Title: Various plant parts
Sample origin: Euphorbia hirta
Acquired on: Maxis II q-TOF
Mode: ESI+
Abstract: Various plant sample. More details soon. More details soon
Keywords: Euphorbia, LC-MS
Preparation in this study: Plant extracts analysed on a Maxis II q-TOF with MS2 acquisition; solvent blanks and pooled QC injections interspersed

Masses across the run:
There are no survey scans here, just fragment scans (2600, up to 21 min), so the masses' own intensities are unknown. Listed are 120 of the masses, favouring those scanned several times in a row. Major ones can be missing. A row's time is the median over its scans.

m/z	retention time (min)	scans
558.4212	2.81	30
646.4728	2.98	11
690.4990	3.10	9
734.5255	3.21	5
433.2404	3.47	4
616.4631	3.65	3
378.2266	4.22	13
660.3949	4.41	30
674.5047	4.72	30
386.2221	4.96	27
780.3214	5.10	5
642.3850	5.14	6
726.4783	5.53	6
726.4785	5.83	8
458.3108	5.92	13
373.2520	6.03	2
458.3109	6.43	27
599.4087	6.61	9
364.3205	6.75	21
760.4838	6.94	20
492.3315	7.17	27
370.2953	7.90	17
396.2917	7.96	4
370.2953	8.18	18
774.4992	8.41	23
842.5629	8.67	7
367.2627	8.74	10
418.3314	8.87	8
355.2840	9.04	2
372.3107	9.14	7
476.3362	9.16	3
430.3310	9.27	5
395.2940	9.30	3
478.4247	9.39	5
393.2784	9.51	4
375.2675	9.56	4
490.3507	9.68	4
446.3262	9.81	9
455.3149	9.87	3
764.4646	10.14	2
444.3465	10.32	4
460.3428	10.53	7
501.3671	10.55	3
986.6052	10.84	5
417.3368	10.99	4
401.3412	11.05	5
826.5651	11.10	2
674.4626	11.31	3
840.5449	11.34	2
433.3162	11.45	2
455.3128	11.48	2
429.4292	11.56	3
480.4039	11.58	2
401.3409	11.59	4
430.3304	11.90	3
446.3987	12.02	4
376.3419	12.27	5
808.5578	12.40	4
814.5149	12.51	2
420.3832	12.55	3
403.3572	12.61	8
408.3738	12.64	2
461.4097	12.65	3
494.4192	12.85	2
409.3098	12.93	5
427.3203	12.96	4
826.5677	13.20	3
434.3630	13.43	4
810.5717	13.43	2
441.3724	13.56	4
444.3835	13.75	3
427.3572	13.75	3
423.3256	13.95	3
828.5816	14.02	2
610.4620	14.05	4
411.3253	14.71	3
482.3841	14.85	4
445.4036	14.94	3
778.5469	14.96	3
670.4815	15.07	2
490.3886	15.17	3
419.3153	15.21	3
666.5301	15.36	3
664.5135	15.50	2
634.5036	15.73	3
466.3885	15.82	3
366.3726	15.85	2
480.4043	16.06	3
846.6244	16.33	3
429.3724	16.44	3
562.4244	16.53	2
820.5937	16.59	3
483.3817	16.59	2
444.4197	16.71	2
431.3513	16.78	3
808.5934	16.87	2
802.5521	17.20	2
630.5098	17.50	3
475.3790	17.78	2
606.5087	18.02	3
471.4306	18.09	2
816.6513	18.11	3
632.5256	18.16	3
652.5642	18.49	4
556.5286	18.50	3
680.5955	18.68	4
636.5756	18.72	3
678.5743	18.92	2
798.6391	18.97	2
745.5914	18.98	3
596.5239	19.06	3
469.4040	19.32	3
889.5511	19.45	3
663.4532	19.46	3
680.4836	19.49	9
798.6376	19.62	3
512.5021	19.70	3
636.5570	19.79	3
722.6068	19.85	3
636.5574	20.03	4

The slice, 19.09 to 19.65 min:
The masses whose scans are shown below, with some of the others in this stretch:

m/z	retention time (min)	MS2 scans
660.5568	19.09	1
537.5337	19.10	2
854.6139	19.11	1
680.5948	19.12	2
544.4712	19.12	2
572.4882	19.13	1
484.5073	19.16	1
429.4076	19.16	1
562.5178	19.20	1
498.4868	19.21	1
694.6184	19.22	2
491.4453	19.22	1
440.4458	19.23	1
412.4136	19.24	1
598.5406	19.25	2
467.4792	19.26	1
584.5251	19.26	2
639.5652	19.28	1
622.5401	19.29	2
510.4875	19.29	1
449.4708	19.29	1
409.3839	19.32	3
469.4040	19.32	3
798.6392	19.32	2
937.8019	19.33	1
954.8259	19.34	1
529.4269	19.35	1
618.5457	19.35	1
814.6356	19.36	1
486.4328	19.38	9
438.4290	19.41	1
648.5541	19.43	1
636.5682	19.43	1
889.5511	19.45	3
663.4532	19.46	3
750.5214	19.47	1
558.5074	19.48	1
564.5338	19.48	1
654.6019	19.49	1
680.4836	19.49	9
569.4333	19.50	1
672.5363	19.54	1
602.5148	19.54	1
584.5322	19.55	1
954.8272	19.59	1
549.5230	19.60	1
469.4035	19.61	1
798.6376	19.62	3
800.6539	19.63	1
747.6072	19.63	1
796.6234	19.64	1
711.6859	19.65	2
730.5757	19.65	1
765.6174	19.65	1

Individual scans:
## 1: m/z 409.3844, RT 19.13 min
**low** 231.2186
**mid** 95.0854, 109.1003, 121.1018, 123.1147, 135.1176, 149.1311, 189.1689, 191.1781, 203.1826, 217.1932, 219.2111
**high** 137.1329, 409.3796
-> Best ion formula, uncertain: C30H49+. A better scan would help confirm this. Estimated probability 0.78.
Fragment ions:
409.3796 precursor
219.2111 C16H27+
191.1781 C14H23+
137.1329 C10H17+
109.1003 C8H13+
95.0854 C7H11+

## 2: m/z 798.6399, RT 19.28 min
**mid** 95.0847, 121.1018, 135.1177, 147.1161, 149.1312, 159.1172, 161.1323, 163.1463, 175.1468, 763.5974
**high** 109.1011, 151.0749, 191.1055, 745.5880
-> Best ion formula, uncertain: C53H84NO4+. Estimated probability 0.65.
Fragment ions:
763.5974 C53H79O3+ (loss of H2O + NH3)
745.5880 C53H77O2+ (loss of 2 H2O + NH3)
191.1055 C12H15O2+
175.1468 C13H19+
159.1172 C12H15+
151.0749 C9H11O2+
147.1161 C11H15+
109.1011 C8H13+
95.0847 C7H11+

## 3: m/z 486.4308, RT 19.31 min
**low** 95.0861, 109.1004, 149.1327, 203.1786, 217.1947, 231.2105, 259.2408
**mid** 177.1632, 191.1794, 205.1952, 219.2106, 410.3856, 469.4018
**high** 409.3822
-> Composition C32H56NO2+; not identified further. Estimated probability 0.99.
Fragment ions:
469.4018 C32H53O2+ (loss of NH3)
409.3822 C30H49+ (loss of C2H7NO2)
259.2408 C19H31+
231.2105 C17H27+
219.2106 C16H27+
217.1947 C16H25+
205.1952 C15H25+
203.1786 C15H23+
191.1794 C14H23+
177.1632 C13H21+
109.1004 C8H13+
95.0861 C7H11+

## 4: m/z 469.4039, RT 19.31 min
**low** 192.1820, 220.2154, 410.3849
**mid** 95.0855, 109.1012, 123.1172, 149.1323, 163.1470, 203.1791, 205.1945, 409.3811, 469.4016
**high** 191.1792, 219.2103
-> C32H53O2+; most likely C32H52O2 as [M+H]+. No structure assigned. Estimated probability 0.75. Likely class: Prenol lipids.
Fragment ions:
469.4016 precursor
409.3811 C30H49+ (loss of C2H4O2)
219.2103 C16H27+
205.1945 C15H25+
203.1791 C15H23+
191.1792 C14H23+
163.1470 C12H19+
109.1012 C8H13+
95.0855 C7H11+
Structure candidates for C32H52O2 [M+H]+, most likely first:
beta-amyrin acetate, CC(=O)OC1CCC2(C)C(CCC3(C)C2CC=C2C4CC(C)(C)CCC4(C)CCC23C)C1(C)C 0.07
CC(=O)OC1CCC2(C)C(CCC3(C)C2CC=C2C4C(C)C(C)CCC4(C)CCC23C)C1(C)C 0.07
other 0.86

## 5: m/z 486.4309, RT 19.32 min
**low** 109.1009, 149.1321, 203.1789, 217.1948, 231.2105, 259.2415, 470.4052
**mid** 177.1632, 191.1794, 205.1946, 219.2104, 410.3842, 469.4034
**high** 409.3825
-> C32H56NO2+; most likely C32H52O2 as [M+NH4]+. No structure assigned. Estimated probability 0.94. Likely class: Prenol lipids.
Fragment ions:
469.4034 C32H53O2+ (loss of NH3)
409.3825 C30H49+ (loss of C2H7NO2)
259.2415 C19H31+
231.2105 C17H27+
219.2104 C16H27+
217.1948 C16H25+
205.1946 C15H25+
203.1789 C15H23+
191.1794 C14H23+
177.1632 C13H21+
109.1009 C8H13+
Structure candidates for C32H52O2 [M+NH4]+, most likely first:
lupeol acetate, C=C(C)C1CCC2(C)CCC3(C)C(CCC4C5(C)CCC(OC(C)=O)C(C)(C)C5CCC43C)C12 0.19
taraxasterol acetate, C=C1CCC2(C)CCC3(C)C(CCC4C5(C)CCC(OC(C)=O)C(C)(C)C5CCC43C)C2C1C 0.12
Germanicol acetate, CC(=O)OC1CCC2(C)C(CCC3(C)C2CCC2C4=CC(C)(C)CCC4(C)CCC23C)C1(C)C 0.09
other 0.60

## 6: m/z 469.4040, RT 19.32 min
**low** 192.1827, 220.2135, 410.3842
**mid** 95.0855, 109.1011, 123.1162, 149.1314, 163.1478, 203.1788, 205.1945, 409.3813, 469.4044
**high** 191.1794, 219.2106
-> C32H53O2+; most likely C32H52O2 as [M+H]+. No structure assigned. Estimated probability 0.75. Likely class: Prenol lipids.
Fragment ions:
469.4044 precursor
409.3813 C30H49+ (loss of C2H4O2)
219.2106 C16H27+
205.1945 C15H25+
203.1788 C15H23+
191.1794 C14H23+
163.1478 C12H19+
109.1011 C8H13+
95.0855 C7H11+
Structure candidates for C32H52O2 [M+H]+, most likely first:
beta-amyrin acetate, CC(=O)OC1CCC2(C)C(CCC3(C)C2CC=C2C4CC(C)(C)CCC4(C)CCC23C)C1(C)C 0.07
CC(=O)OC1CCC2(C)C(CCC3(C)C2CC=C2C4C(C)C(C)CCC4(C)CCC23C)C1(C)C 0.07
other 0.86

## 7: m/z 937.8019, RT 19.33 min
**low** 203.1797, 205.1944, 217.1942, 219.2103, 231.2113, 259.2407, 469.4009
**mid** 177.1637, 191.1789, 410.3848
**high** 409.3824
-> Best ion formula, uncertain: C64H105O4+. Estimated probability 0.53.
Fragment ions:
409.3824 C30H49+
219.2103 C16H27+
205.1944 C15H25+
203.1797 C15H23+
191.1789 C14H23+
177.1637 C13H21+
Structure candidates for C32H52O2 [2M+H]+, most likely first:
CC(=O)OC1CCC2(C)C(CCC3(C)C2CC=C2C4C(C)C(C)CCC4(C)CCC23C)C1(C)C 0.09
beta-amyrin acetate, CC(=O)OC1CCC2(C)C(CCC3(C)C2CC=C2C4CC(C)(C)CCC4(C)CCC23C)C1(C)C 0.06
other 0.85

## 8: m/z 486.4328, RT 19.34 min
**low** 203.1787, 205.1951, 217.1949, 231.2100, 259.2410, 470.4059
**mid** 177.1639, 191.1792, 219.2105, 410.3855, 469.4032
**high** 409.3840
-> C32H56NO2+; most likely C32H52O2 as [M+NH4]+. No structure assigned.

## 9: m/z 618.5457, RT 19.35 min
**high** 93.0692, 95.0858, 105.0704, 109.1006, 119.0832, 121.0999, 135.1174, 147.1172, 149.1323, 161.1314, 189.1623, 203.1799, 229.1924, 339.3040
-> Fragments with one fitting formula: 147.1172 C11H15+, 109.1006 C8H13+, 95.0858 C7H11+, 93.0692 C7H9+.

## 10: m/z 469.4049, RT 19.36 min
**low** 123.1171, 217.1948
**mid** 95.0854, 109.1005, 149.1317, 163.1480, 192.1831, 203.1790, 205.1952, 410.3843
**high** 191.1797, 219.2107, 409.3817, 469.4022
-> Composition C32H53O2+; not identified further. Estimated probability 0.99. Likely class: Prenol lipids.
Fragment ions:
469.4022 precursor
409.3817 C30H49+ (loss of C2H4O2)
219.2107 C16H27+
217.1948 C16H25+
205.1952 C15H25+
203.1790 C15H23+
191.1797 C14H23+
163.1480 C12H19+
109.1005 C8H13+
95.0854 C7H11+

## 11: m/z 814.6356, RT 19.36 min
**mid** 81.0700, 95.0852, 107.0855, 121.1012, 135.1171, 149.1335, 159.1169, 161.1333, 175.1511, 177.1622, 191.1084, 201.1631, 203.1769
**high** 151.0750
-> Fragments with one fitting formula: 159.1169 C12H15+, 107.0855 C8H11+, 95.0852 C7H11+, 81.0700 C6H9+.

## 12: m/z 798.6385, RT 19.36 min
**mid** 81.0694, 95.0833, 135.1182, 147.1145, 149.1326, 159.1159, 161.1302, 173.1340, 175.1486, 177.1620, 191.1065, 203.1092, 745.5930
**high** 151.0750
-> Fragments with one fitting formula: 159.1159 C12H15+, 81.0694 C6H9+.

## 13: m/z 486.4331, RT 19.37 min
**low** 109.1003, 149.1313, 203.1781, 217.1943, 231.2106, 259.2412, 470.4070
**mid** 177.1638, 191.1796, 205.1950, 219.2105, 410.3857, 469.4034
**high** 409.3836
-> Candidate ion formulas, none certain: C29H60NO2S+, score 0.14.

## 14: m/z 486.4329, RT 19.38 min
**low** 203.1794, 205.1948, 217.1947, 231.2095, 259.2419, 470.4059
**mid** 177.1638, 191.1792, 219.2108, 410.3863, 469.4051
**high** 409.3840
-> C32H56NO2+; most likely C32H52O2 as [M+NH4]+. No structure assigned.

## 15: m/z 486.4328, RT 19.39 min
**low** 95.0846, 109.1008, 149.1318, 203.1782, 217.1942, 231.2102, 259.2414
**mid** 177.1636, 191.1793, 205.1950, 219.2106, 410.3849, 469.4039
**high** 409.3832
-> C32H56NO2+; most likely C32H52O2 as [M+NH4]+. No structure assigned. Estimated probability 0.94.
Fragment ions:
469.4039 C32H53O2+ (loss of NH3)
409.3832 C30H49+ (loss of C2H7NO2)
259.2414 C19H31+
231.2102 C17H27+
219.2106 C16H27+
217.1942 C16H25+
205.1950 C15H25+
203.1782 C15H23+
191.1793 C14H23+
177.1636 C13H21+
109.1008 C8H13+
95.0846 C7H11+
Structure candidates for C32H52O2 [M+NH4]+, most likely first:
lupeol acetate, C=C(C)C1CCC2(C)CCC3(C)C(CCC4C5(C)CCC(OC(C)=O)C(C)(C)C5CCC43C)C12 0.19
taraxasterol acetate, C=C1CCC2(C)CCC3(C)C(CCC4C5(C)CCC(OC(C)=O)C(C)(C)C5CCC43C)C2C1C 0.12
Germanicol acetate, CC(=O)OC1CCC2(C)C(CCC3(C)C2CCC2C4=CC(C)(C)CCC4(C)CCC23C)C1(C)C 0.09
other 0.60

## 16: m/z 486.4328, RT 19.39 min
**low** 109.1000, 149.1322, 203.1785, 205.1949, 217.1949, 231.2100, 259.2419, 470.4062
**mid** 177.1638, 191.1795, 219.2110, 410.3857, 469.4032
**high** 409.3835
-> C32H56NO2+; most likely C32H52O2 as [M+NH4]+. No structure assigned. Estimated probability 0.94. Likely class: Prenol lipids.
Fragment ions:
469.4032 C32H53O2+ (loss of NH3)
409.3835 C30H49+ (loss of C2H7NO2)
231.2100 C17H27+
219.2110 C16H27+
217.1949 C16H25+
205.1949 C15H25+
203.1785 C15H23+
191.1795 C14H23+
177.1638 C13H21+
Structure candidates for C32H52O2 [M+NH4]+, most likely first:
lupeol acetate, C=C(C)C1CCC2(C)CCC3(C)C(CCC4C5(C)CCC(OC(C)=O)C(C)(C)C5CCC43C)C12 0.19
taraxasterol acetate, C=C1CCC2(C)CCC3(C)C(CCC4C5(C)CCC(OC(C)=O)C(C)(C)C5CCC43C)C2C1C 0.12
Germanicol acetate, CC(=O)OC1CCC2(C)C(CCC3(C)C2CCC2C4=CC(C)(C)CCC4(C)CCC23C)C1(C)C 0.09
other 0.60

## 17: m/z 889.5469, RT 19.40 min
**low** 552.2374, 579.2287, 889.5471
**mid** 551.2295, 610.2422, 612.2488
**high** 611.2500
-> C54H73N4O7+; most likely C54H72N4O7 as [M+H]+. No structure assigned. Estimated probability 0.92. Likely class: Tetrapyrroles and derivatives.
Fragment ions:
889.5471 precursor
611.2500 C34H35N4O7+
610.2422 C34H34N4O7+•
552.2374 C34H34NO6+

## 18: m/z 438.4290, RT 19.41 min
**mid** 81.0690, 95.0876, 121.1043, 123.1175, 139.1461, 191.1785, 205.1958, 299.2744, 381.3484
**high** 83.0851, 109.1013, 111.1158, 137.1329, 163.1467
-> Fragments with one fitting formula: 109.1013 C8H13+, 83.0851 C6H11+, 81.0690 C6H9+.

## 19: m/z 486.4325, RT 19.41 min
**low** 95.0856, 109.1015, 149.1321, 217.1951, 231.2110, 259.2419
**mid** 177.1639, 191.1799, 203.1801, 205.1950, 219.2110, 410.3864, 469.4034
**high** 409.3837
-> C32H56NO2+; most likely C32H52O2 as [M+NH4]+. No structure assigned. Estimated probability 0.94. Likely class: Prenol lipids.
Fragment ions:
469.4034 C32H53O2+ (loss of NH3)
259.2419 C19H31+
231.2110 C17H27+
219.2110 C16H27+
217.1951 C16H25+
205.1950 C15H25+
191.1799 C14H23+
177.1639 C13H21+
109.1015 C8H13+
95.0856 C7H11+
Structure candidates for C32H52O2 [M+NH4]+, most likely first:
lupeol acetate, C=C(C)C1CCC2(C)CCC3(C)C(CCC4C5(C)CCC(OC(C)=O)C(C)(C)C5CCC43C)C12 0.19
taraxasterol acetate, C=C1CCC2(C)CCC3(C)C(CCC4C5(C)CCC(OC(C)=O)C(C)(C)C5CCC43C)C2C1C 0.12
Germanicol acetate, CC(=O)OC1CCC2(C)C(CCC3(C)C2CCC2C4=CC(C)(C)CCC4(C)CCC23C)C1(C)C 0.09
other 0.60

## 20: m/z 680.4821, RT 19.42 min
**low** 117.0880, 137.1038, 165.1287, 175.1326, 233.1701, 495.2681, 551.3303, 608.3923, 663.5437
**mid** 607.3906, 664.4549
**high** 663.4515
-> [M+NH4]+ of C42H63O4P, probably Tris(2,4-di-tert-butylphenyl)phosphate, CC(C)(C)c1ccc(OP(=O)(Oc2ccc(C(C)(C)C)cc2C(C)(C)C)Oc2ccc(C(C)(C)C)cc2C(C)(C)C)c(C(C)(C)C)c1. A better scan would help confirm this. Estimated probability 0.72.
Fragment ions:
663.4515 C42H64O4P+ (loss of NH3)
607.3906 C38H56O4P+ (loss of C4H11N)
Structure candidates for C42H63O4P [M+NH4]+, most likely first:
Tris(2,4-di-tert-butylphenyl)phosphate, CC(C)(C)c1ccc(OP(=O)(Oc2ccc(C(C)(C)C)cc2C(C)(C)C)Oc2ccc(C(C)(C)C)cc2C(C)(C)C)c(C(C)(C)C)c1 0.72
other 0.28

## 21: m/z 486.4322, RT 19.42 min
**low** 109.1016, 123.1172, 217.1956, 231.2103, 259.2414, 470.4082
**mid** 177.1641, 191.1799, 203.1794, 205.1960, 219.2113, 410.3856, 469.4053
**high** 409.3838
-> C32H56NO2+; most likely C32H52O2 as [M+NH4]+. No structure assigned.

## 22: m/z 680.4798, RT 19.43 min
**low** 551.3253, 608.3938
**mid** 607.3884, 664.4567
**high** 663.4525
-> [M+NH4]+ of C42H63O4P, probably Tris(2,4-di-tert-butylphenyl)phosphate, CC(C)(C)c1ccc(OP(=O)(Oc2ccc(C(C)(C)C)cc2C(C)(C)C)Oc2ccc(C(C)(C)C)cc2C(C)(C)C)c(C(C)(C)C)c1. Estimated probability 0.74. Likely class: Organic phosphoric acids and derivatives. A better scan would help confirm this.
Fragment ions:
663.4525 C42H64O4P+ (loss of NH3)
607.3884 C38H56O4P+ (loss of C4H11N)
551.3253 C34H48O4P+
Structure candidates for C42H63O4P [M+NH4]+, most likely first:
Tris(2,4-di-tert-butylphenyl)phosphate, CC(C)(C)c1ccc(OP(=O)(Oc2ccc(C(C)(C)C)cc2C(C)(C)C)Oc2ccc(C(C)(C)C)cc2C(C)(C)C)c(C(C)(C)C)c1 0.74
other 0.26

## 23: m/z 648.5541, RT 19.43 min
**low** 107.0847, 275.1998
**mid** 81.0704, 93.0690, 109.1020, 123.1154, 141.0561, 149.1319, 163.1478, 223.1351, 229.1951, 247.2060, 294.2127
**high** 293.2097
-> Best ion formula, uncertain: C40H74NO5+. Estimated probability 0.51.
Fragment ions:
293.2097 C18H29O3+
275.1998 C18H27O2+
247.2060 C17H27O+
229.1951 C17H25+
223.1351 C16H17N+•
163.1478 C12H19+
107.0847 C8H11+
93.0690 C7H9+
81.0704 C6H9+

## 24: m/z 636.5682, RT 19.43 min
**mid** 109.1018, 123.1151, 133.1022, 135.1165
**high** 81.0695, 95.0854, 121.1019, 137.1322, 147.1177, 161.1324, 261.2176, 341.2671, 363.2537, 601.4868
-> Best ion formula, uncertain: C43H74NO2+. A better scan would help confirm this.

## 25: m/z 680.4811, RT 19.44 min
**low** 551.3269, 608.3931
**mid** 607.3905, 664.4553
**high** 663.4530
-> [M+NH4]+ of C42H63O4P; best candidate, uncertain: Tris(2,4-di-tert-butylphenyl)phosphate, CC(C)(C)c1ccc(OP(=O)(Oc2ccc(C(C)(C)C)cc2C(C)(C)C)Oc2ccc(C(C)(C)C)cc2C(C)(C)C)c(C(C)(C)C)c1. A better scan would help confirm this. Estimated probability 0.68.
Fragment ions:
663.4530 C42H64O4P+ (loss of NH3)
607.3905 C38H56O4P+ (loss of C4H11N)
551.3269 C34H48O4P+
Structure candidates for C42H63O4P [M+NH4]+, most likely first:
Tris(2,4-di-tert-butylphenyl)phosphate, CC(C)(C)c1ccc(OP(=O)(Oc2ccc(C(C)(C)C)cc2C(C)(C)C)Oc2ccc(C(C)(C)C)cc2C(C)(C)C)c(C(C)(C)C)c1 0.68
other 0.32

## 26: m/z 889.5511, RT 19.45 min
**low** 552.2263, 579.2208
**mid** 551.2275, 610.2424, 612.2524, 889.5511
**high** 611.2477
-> C54H73N4O7+; most likely C54H72N4O7 as [M+H]+. No structure assigned. Estimated probability 0.92. Likely class: Tetrapyrroles and derivatives.
Fragment ions:
889.5511 precursor
611.2477 C34H35N4O7+
610.2424 C34H34N4O7+•
551.2275 C32H31N4O5+

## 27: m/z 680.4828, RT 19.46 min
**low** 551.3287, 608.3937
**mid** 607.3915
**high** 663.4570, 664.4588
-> Best ion formula, uncertain: C42H67NO4P+. A better scan would help confirm this.

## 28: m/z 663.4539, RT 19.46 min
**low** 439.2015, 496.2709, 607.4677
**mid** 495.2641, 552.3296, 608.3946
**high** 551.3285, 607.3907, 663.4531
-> Level 2: Tris(2,4-di-tert-butylphenyl)phosphate | C42H63O4P | [M+H]+ | c1(C(C)(C)C)cc(C(C)(C)C)ccc1OP(=O)(Oc1ccc(C(C)(C)C)cc1C(C)(C)C)Oc1ccc(C(C)(C)C)cc1C(C)(C)C. Compound class: Organic phosphoric acids and derivatives.
Fragment ions:
663.4531 precursor
607.3907 C38H56O4P+ (loss of C4H8)
551.3285 C34H48O4P+
495.2641 C30H40O4P+
439.2015 C26H32O4P+

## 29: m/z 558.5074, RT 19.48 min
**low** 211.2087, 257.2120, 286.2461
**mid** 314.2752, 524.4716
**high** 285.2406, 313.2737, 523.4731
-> Level 3: DG 14:0_16:0 | C33H64O5 | [M+NH4]+.
Fragment ions:
313.2737 C19H37O3+
285.2406 C17H33O3+

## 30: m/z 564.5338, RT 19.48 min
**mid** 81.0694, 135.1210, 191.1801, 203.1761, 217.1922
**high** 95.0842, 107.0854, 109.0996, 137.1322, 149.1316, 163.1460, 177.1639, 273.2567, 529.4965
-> C36H70NO3+; most likely C36H66O3 as [M+NH4]+. No structure assigned. Estimated probability 0.97.
Fragment ions:
529.4965 C36H65O2+ (loss of H2O + NH3)
273.2567 C20H33+
177.1639 C13H21+
137.1322 C10H17+
107.0854 C8H11+
81.0694 C6H9+

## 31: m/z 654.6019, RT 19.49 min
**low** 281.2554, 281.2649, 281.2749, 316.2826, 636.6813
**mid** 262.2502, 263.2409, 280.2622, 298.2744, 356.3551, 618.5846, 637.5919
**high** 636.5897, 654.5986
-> C40H80NO5+; most likely C40H79NO5 as [M+H]+. No structure assigned. A better scan would help confirm this. Estimated probability 0.90.
Fragment ions:
654.5986 precursor
636.5897 C40H78NO4+ (loss of H2O)
316.2826 C18H38NO3+
298.2744 C18H36NO2+
280.2622 C18H34NO+

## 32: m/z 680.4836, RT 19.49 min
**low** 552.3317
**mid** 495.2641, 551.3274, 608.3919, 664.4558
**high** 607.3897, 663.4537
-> Candidate ion formulas, none certain: C49H62NO+, score 0.11.

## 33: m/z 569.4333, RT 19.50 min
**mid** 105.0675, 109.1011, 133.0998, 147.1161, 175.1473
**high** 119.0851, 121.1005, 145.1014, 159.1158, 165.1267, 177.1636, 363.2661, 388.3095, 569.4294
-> Fragments with one fitting formula: 159.1158 C12H15+, 147.1161 C11H15+, 145.1014 C11H13+, 119.0851 C9H11+, 109.1011 C8H13+.

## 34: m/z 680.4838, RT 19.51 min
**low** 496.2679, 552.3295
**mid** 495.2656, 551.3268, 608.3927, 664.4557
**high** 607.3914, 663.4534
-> Candidate ion formulas, none certain: C49H62NO+, score 0.11.

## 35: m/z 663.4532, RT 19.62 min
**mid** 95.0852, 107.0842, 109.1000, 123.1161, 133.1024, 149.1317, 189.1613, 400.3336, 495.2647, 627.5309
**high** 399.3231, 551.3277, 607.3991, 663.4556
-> Best ion formula, uncertain: C42H64O4P+. A better scan would help confirm this.

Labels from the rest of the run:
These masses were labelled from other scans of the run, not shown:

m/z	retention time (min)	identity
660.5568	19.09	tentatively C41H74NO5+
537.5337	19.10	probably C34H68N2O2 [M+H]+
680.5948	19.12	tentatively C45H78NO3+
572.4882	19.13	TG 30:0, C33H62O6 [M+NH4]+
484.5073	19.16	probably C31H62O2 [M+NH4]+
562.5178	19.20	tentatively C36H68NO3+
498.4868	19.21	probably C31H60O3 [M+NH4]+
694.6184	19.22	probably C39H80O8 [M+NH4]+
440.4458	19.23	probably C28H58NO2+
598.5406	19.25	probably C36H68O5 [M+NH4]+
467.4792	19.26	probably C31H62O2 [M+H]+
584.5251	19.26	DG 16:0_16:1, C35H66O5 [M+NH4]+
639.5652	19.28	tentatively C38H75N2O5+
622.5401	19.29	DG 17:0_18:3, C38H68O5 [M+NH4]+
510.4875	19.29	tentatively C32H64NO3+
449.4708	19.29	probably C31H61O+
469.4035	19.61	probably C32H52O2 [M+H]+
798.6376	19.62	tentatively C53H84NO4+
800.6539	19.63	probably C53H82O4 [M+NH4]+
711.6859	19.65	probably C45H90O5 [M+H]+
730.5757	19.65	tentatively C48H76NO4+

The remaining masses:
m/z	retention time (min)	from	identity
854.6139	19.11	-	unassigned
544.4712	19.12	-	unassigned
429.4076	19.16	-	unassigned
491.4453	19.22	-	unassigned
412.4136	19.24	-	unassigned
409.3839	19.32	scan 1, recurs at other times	tentatively C30H49+ (perhaps background, or a peak's tail)
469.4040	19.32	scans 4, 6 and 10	probably C32H52O2 [M+H]+
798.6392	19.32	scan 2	tentatively C53H84NO4+
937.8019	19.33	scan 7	tentatively C64H105O4+
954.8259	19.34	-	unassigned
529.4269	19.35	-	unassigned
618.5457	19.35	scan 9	unassigned
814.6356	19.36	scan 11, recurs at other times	unassigned (perhaps background, or a peak's tail)
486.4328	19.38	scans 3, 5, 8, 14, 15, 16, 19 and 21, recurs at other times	probably C32H52O2 [M+NH4]+ (perhaps background, or a peak's tail)
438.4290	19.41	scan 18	unassigned
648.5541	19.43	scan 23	tentatively C40H74NO5+
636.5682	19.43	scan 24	tentatively C43H74NO2+
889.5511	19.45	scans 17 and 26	probably C54H72N4O7 [M+H]+
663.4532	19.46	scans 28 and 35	putatively Tris(2,4-di-tert-butylphenyl)phosphate, C42H63O4P [M+H]+, usually a lab contaminant
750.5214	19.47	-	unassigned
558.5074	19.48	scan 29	DG 14:0_16:0, C33H64O5 [M+NH4]+
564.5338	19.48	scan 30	probably C36H66O3 [M+NH4]+
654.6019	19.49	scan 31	probably C40H79NO5 [M+H]+
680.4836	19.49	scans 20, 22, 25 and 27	likely Tris(2,4-di-tert-butylphenyl)phosphate, C42H63O4P [M+NH4]+, usually a lab contaminant
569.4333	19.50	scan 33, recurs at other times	unassigned (perhaps background, or a peak's tail)
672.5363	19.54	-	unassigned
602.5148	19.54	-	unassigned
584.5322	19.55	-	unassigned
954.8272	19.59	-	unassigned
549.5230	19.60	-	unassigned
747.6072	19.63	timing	probably [M+H-2H2O]+ of the molecule that gives 800.6539 (C53H82O4)
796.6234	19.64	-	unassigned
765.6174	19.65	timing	probably [M+H-H2O]+ of the molecule that gives 800.6539 (C53H82O4)

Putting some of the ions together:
- At 19.63 min, 3 masses probably come from one molecule, C53H82O4: 800.6539 [M+NH4]+, 765.6174 [M+H-H2O]+ and 747.6072 [M+H-2H2O]+.